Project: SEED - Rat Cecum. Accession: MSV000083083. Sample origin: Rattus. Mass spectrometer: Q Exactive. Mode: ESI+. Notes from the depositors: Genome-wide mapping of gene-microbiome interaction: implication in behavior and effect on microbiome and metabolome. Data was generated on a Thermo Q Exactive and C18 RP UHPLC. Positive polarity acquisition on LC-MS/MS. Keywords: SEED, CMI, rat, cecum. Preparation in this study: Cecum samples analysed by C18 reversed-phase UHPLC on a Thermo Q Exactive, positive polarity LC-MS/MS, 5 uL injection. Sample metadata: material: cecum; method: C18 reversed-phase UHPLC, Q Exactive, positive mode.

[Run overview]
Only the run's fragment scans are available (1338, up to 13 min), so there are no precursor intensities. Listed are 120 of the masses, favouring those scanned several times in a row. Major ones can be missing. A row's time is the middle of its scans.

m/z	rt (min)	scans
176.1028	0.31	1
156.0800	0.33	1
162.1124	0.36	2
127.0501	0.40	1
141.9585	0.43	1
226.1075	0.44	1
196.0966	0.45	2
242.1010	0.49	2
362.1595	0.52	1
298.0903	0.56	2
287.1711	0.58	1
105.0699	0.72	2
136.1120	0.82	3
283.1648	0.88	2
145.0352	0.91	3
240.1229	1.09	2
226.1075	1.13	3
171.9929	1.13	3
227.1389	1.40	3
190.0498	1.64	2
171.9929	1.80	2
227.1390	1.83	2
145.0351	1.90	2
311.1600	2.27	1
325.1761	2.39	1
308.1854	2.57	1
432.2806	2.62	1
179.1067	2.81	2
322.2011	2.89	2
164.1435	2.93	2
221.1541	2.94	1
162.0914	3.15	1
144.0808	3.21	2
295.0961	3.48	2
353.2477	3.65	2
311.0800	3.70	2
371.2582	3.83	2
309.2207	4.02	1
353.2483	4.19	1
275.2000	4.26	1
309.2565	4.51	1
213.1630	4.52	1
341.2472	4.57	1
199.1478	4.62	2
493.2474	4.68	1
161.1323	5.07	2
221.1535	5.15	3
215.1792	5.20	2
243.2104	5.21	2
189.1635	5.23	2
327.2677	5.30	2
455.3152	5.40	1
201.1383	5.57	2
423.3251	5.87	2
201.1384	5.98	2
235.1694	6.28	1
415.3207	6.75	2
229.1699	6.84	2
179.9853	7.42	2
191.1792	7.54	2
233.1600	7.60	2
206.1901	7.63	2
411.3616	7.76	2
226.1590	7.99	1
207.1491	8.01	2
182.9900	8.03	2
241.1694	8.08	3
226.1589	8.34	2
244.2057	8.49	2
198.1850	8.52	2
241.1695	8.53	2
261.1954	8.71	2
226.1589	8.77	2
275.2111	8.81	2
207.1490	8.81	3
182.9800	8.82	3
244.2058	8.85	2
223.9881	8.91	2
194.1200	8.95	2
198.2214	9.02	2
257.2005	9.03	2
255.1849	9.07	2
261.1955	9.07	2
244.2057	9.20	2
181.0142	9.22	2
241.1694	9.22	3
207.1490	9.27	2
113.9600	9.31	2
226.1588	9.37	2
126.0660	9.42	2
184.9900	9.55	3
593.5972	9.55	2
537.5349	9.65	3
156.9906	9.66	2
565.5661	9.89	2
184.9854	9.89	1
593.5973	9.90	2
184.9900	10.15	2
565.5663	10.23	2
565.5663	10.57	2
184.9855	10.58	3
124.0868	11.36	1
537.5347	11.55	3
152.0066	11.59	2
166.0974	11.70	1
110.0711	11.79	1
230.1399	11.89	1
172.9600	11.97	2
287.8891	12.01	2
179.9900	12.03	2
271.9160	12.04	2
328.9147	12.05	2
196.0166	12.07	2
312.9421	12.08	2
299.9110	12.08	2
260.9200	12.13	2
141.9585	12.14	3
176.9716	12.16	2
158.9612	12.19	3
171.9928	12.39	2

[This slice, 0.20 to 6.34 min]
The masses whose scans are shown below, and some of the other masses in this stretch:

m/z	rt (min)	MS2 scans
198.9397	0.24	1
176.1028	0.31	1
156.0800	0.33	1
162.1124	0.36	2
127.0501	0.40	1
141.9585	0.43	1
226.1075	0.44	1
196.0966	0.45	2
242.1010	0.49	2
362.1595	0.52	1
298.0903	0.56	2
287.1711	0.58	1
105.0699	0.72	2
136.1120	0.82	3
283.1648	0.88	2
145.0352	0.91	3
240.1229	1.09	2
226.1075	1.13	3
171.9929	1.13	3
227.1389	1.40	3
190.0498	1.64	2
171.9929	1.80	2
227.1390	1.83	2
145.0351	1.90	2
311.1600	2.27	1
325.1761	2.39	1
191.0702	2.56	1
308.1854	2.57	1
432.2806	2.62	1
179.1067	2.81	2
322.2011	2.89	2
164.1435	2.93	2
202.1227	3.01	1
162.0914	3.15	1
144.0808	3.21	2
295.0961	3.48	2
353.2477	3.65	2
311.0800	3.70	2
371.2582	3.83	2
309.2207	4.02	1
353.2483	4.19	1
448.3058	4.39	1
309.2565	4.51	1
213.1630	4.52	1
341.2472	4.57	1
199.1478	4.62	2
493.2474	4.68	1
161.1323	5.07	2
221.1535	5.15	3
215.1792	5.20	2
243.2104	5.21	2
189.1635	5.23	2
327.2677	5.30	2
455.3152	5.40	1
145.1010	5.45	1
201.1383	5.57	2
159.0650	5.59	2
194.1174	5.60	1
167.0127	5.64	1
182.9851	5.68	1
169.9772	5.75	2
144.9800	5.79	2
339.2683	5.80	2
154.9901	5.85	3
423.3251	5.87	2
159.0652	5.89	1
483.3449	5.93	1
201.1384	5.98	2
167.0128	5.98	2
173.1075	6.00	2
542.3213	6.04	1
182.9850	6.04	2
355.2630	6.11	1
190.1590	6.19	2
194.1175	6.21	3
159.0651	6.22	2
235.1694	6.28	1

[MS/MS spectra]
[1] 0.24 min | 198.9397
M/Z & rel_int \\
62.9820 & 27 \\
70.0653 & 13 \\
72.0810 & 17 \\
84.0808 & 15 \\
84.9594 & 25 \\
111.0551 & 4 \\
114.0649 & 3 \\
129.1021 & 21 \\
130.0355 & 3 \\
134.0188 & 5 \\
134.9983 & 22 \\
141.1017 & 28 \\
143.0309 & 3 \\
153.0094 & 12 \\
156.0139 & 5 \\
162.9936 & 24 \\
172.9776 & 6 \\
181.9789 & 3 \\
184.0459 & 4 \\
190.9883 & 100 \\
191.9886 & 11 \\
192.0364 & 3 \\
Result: No confident match or formula.

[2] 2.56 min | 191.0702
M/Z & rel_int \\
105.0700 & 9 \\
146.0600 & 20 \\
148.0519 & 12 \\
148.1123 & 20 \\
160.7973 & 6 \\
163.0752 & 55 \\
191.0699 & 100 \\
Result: Likely 3,4-Dimethoxycinnamic acid, COc1ccc(C=CC(=O)O)cc1OC (C11H12O4, [M+H-H2O]+).
Peak assignments: 191.0699: C11H11O3+ (precursor); 163.0752: C10H11O2+ loss of CO; 148.0519: C9H8O2+•; 105.0700: C8H9+ loss of C3H2O3
Possible structures for C11H12O4 [M+H-H2O]+ (probability): 3,4-Dimethoxycinnamic acid, COc1ccc(C=CC(=O)O)cc1OC: 0.81; not listed: 0.19

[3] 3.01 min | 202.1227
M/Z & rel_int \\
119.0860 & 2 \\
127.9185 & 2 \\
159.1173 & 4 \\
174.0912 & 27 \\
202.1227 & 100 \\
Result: Ion C13H16NO+, likely [M+H]+ of C13H15NO; structure open.
Peak assignments: 202.1227: C13H16NO+ (precursor); 174.0912: C11H12NO+ loss of C2H4; 159.1173: C12H15+ loss of HNCO; 119.0860: C9H11+ loss of C4H5NO

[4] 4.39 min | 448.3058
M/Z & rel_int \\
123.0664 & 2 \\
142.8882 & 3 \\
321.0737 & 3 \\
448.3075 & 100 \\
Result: Ion formula probably C26H42NO5+. Another ion of the same compound would help confirm this.

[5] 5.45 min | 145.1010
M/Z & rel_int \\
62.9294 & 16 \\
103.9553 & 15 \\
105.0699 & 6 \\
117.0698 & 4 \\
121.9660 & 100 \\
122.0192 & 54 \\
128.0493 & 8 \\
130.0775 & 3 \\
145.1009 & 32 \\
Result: Ion formula probably C11H13+. May be an in-source fragment. Some main peaks are unassigned, so the spectrum may be mixed.

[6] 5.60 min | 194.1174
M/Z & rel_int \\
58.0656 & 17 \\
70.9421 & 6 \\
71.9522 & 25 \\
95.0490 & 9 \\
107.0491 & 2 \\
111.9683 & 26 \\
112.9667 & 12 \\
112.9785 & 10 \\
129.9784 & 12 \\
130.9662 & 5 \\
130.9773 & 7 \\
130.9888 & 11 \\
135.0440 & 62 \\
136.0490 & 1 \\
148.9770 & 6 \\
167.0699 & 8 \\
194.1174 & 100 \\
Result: Ion C11H16NO2+, likely [M]+ of C11H16NO2; structure open.

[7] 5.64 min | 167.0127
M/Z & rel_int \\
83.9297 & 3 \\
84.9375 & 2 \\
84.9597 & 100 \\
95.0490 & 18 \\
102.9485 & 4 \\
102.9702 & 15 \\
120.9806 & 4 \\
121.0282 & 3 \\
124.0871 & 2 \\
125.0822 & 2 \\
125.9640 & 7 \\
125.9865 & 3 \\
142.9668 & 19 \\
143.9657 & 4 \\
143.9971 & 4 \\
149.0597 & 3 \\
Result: Reads as inorganic or metal-containing ion.

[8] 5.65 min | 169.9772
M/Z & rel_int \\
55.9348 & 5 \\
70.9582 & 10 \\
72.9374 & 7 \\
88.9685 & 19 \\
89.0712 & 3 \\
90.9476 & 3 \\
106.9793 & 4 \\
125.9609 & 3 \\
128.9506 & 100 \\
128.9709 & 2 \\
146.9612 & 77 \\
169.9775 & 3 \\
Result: Reads as inorganic or metal-containing ion.

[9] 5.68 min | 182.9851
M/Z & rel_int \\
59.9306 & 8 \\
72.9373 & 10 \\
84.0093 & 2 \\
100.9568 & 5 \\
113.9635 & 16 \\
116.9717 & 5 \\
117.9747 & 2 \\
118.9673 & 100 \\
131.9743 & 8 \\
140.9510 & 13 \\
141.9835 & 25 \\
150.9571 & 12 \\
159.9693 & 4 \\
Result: Reads as inorganic or metal-containing ion.

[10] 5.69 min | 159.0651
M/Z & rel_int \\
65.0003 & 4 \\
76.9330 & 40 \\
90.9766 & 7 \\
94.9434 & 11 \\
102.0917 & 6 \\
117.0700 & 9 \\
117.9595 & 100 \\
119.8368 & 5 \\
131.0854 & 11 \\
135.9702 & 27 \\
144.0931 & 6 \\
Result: Reads as inorganic or metal-containing ion. A better scan would help confirm this.

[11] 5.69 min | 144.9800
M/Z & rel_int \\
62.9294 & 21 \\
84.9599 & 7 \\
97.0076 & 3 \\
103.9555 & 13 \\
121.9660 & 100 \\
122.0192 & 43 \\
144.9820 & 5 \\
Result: Reads as inorganic or metal-containing ion.

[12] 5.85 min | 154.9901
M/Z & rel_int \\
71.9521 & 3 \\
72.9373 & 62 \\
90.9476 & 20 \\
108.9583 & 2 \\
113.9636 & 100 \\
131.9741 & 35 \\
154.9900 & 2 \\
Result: Reads as inorganic or metal-containing ion.

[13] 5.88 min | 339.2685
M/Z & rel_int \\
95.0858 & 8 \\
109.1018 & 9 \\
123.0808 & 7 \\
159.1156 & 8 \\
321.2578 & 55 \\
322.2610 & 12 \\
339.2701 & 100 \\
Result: Neutral losses: H2O to 321.2578. Tentative formulas, best first: C24H35O+ 0.93. Under C24H35O+: peaks explained: 321.2578 C24H33+, 123.0808 C8H11O+, 109.1018 C8H13+, 95.0858 C7H11+.

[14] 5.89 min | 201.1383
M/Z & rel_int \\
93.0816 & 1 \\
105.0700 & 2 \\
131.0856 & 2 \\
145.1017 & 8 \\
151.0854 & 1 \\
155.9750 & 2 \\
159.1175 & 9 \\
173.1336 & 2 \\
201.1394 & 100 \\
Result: Ion C13H17N2+, likely [M+H]+ of C13H16N2; structure open.
Peak assignments: 201.1394: C13H17N2+ (precursor); 159.1175: C12H15+ loss of CH2N2; 145.1017: C11H13+ loss of C2H4N2; 131.0856: C10H11+ loss of C3H6N2; 105.0700: C8H9+ loss of C5H8N2

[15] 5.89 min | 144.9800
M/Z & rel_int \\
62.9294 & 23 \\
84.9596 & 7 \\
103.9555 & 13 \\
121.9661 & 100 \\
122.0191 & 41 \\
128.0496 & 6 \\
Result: Reads as inorganic or metal-containing ion.

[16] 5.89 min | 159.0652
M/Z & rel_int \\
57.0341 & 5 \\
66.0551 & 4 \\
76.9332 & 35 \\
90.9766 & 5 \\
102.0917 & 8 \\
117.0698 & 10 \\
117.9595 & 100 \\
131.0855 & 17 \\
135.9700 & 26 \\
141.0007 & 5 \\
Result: Reads as inorganic or metal-containing ion. A better scan would help confirm this.

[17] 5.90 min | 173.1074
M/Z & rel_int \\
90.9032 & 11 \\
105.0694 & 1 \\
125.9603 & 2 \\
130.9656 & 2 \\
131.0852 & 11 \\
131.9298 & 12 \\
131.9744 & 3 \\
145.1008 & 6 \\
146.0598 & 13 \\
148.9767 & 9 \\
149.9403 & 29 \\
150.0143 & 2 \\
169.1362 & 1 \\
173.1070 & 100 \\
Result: Reads as inorganic or metal-containing ion. A better scan would help confirm this.

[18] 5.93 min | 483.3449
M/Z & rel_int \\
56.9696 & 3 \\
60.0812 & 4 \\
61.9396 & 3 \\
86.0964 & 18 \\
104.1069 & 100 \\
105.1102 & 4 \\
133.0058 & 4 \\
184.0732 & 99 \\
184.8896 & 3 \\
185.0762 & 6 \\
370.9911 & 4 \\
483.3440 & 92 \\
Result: By mass alone: 104.1069 C5H14NO+, 86.0964 C5H12N+. Commonly read as 104.1069 (choline), though other structures fit.

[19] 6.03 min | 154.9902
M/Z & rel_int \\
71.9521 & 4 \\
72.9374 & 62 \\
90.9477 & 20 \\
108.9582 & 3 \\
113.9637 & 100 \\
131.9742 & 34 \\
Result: Reads as inorganic or metal-containing ion.

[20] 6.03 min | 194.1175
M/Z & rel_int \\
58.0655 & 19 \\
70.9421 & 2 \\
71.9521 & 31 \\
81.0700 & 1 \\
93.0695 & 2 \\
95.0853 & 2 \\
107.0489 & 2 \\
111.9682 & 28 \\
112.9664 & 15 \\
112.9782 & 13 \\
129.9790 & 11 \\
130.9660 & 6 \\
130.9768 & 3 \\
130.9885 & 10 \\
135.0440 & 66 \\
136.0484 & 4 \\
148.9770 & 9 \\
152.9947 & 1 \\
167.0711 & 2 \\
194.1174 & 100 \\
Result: Ion C11H16NO2+, likely [M]+ of C11H16NO2; structure open.

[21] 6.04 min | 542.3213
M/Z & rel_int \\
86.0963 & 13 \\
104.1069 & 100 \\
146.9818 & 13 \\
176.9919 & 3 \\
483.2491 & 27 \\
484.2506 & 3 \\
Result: Ion C26H50NNaO7P+, likely [M+Na]+ of C26H50NO7P; structure open.
Peak assignments: 483.2491: C23H41NaO7P+ loss of C3H9N; 146.9818: C2H5NaO4P+; 104.1069: C5H14NO+; 86.0963: C5H12N+

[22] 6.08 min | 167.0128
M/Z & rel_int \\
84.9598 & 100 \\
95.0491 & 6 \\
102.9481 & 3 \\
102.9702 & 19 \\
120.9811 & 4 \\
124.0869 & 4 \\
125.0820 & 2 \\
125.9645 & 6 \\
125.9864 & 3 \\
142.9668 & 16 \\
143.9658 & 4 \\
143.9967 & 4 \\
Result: Reads as inorganic or metal-containing ion.

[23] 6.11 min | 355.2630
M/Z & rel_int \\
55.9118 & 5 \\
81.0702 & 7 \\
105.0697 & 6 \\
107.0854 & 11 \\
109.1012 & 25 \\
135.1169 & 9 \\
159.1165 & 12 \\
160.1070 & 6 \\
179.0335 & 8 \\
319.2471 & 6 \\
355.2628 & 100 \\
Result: Ion formula probably C24H35O2+.
Peak assignments: 355.2628: C24H35O2+ (precursor); 159.1165: C12H15+; 135.1169: C10H15+; 109.1012: C8H13+; 107.0854: C8H11+; 105.0697: C8H9+; 81.0702: C6H9+
Possible structures for C24H34O2 [M+H]+ (probability): Mooloolabene A, CC1(C)CCCC2(C)C3CCC4(C)C(C=O)C(C=O)=CCC4C3=CCC12: 0.22; CC1(C)CCCC2(C)C3CCC4(C)C(CC=C5COC(=O)C54)C3=CCC12: 0.04; not listed: 0.74

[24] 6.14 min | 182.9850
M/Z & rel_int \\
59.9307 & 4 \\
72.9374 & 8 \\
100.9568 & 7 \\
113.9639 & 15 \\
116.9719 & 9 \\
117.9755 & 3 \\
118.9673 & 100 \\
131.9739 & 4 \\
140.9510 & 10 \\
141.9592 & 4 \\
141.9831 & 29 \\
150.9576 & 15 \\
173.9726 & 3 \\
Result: Reads as inorganic or metal-containing ion.

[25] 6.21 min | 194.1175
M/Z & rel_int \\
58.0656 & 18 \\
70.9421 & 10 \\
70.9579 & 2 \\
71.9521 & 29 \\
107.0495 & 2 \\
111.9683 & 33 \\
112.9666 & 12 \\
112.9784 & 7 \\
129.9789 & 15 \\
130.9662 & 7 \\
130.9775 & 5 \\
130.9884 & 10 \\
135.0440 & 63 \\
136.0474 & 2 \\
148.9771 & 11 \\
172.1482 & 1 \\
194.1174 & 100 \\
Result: Ion C11H16NO2+, likely [M]+ of C11H16NO2; structure open.

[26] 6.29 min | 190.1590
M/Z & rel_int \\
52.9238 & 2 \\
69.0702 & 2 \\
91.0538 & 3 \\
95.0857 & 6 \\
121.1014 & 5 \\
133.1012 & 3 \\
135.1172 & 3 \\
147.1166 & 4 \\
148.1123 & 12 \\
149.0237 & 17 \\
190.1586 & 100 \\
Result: The ion is C13H20N+.
Peak assignments: 190.1586: C13H20N+ (precursor); 148.1123: C10H14N+ loss of C3H6; 147.1166: C11H15+ loss of C2H5N; 135.1172: C10H15+ loss of C3H5N; 133.1012: C10H13+ loss of C3H7N; 121.1014: C9H13+ loss of C4H7N; 95.0857: C7H11+ loss of C6H9N; 91.0538: C7H7+ loss of C6H13N; 69.0702: C5H9+
Possible structures for C13H19N [M+H]+ (probability): C=C1CCC(C)C(C)(C)C1C=CC#N: 0.06; CC1(C)CCC=C2CC(C#N)CCC21: 0.04; N-(1-phenylpropan-2-yl)but-3-en-1-amine, C=CCCNC(C)Cc1ccccc1: 0.04; not listed: 0.86

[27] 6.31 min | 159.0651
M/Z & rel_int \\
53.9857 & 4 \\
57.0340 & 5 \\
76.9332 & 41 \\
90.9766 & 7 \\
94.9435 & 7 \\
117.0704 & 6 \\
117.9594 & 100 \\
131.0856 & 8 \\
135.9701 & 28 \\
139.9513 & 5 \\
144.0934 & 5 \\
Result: Reads as inorganic or metal-containing ion.

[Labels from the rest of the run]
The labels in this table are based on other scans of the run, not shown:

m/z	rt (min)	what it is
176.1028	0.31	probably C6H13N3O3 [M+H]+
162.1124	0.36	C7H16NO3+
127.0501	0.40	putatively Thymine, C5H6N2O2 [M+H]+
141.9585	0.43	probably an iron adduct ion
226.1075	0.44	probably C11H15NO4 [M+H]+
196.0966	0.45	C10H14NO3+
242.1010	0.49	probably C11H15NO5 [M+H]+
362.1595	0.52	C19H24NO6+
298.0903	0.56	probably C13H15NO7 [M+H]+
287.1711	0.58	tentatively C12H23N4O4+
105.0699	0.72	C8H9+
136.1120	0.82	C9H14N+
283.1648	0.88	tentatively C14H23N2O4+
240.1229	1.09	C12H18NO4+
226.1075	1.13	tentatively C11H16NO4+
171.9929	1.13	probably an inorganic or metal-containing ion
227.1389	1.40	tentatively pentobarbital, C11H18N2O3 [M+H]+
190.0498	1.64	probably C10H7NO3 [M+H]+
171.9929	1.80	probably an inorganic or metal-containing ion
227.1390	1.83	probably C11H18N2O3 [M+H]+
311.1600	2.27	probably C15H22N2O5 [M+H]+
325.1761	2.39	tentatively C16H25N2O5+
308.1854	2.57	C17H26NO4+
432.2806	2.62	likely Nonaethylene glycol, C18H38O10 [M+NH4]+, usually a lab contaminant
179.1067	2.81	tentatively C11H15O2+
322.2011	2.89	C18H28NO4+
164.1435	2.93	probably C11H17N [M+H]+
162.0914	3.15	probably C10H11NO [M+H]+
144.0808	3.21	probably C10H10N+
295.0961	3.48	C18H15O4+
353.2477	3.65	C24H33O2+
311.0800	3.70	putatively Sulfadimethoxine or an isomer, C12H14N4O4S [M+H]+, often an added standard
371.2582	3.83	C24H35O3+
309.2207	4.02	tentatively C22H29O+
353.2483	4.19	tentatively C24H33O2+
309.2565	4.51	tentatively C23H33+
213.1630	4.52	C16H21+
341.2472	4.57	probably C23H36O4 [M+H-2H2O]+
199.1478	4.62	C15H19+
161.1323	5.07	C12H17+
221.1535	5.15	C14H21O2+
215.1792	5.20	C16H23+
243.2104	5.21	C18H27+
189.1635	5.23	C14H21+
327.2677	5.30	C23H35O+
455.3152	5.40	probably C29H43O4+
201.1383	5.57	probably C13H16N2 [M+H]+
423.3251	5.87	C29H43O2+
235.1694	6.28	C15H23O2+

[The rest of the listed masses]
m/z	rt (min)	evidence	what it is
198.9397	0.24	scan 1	unassigned
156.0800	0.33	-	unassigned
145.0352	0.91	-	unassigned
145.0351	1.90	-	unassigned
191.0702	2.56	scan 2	likely 3,4-Dimethoxycinnamic acid, C11H12O4 [M+H-H2O]+
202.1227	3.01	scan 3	probably C13H15NO [M+H]+
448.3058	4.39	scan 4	tentatively C26H42NO5+
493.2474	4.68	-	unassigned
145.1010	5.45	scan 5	tentatively C11H13+ (the spectrum may be mixed)
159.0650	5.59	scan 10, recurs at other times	probably an inorganic or metal-containing ion (perhaps background, or a peak's tail)
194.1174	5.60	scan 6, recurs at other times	probably C11H16NO2 [M]+ (perhaps background, or a peak's tail)
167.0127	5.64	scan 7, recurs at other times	probably an inorganic or metal-containing ion (perhaps background, or a peak's tail)
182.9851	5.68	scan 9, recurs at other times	probably an inorganic or metal-containing ion (perhaps background, or a peak's tail)
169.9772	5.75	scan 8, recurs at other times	probably an inorganic or metal-containing ion (perhaps background, or a peak's tail)
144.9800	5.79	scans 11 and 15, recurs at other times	probably an inorganic or metal-containing ion (perhaps background, or a peak's tail)
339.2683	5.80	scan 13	unassigned
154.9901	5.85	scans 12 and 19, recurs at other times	probably an inorganic or metal-containing ion (perhaps background, or a peak's tail)
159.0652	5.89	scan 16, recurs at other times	probably an inorganic or metal-containing ion (perhaps background, or a peak's tail)
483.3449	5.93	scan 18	unassigned
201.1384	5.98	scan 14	probably C13H16N2 [M+H]+
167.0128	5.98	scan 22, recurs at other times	probably an inorganic or metal-containing ion (perhaps background, or a peak's tail)
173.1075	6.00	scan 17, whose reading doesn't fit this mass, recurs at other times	unassigned (perhaps background, or a peak's tail)
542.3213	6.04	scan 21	probably C26H50NO7P [M+Na]+
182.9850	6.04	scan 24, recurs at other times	probably an inorganic or metal-containing ion (perhaps background, or a peak's tail)
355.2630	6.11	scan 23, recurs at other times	tentatively C24H35O2+ (perhaps background, or a peak's tail)
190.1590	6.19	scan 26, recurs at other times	C13H20N+ (perhaps background, or a peak's tail)
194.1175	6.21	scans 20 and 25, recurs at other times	probably C11H16NO2 [M]+ (perhaps background, or a peak's tail)
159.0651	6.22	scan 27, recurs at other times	probably an inorganic or metal-containing ion (perhaps background, or a peak's tail)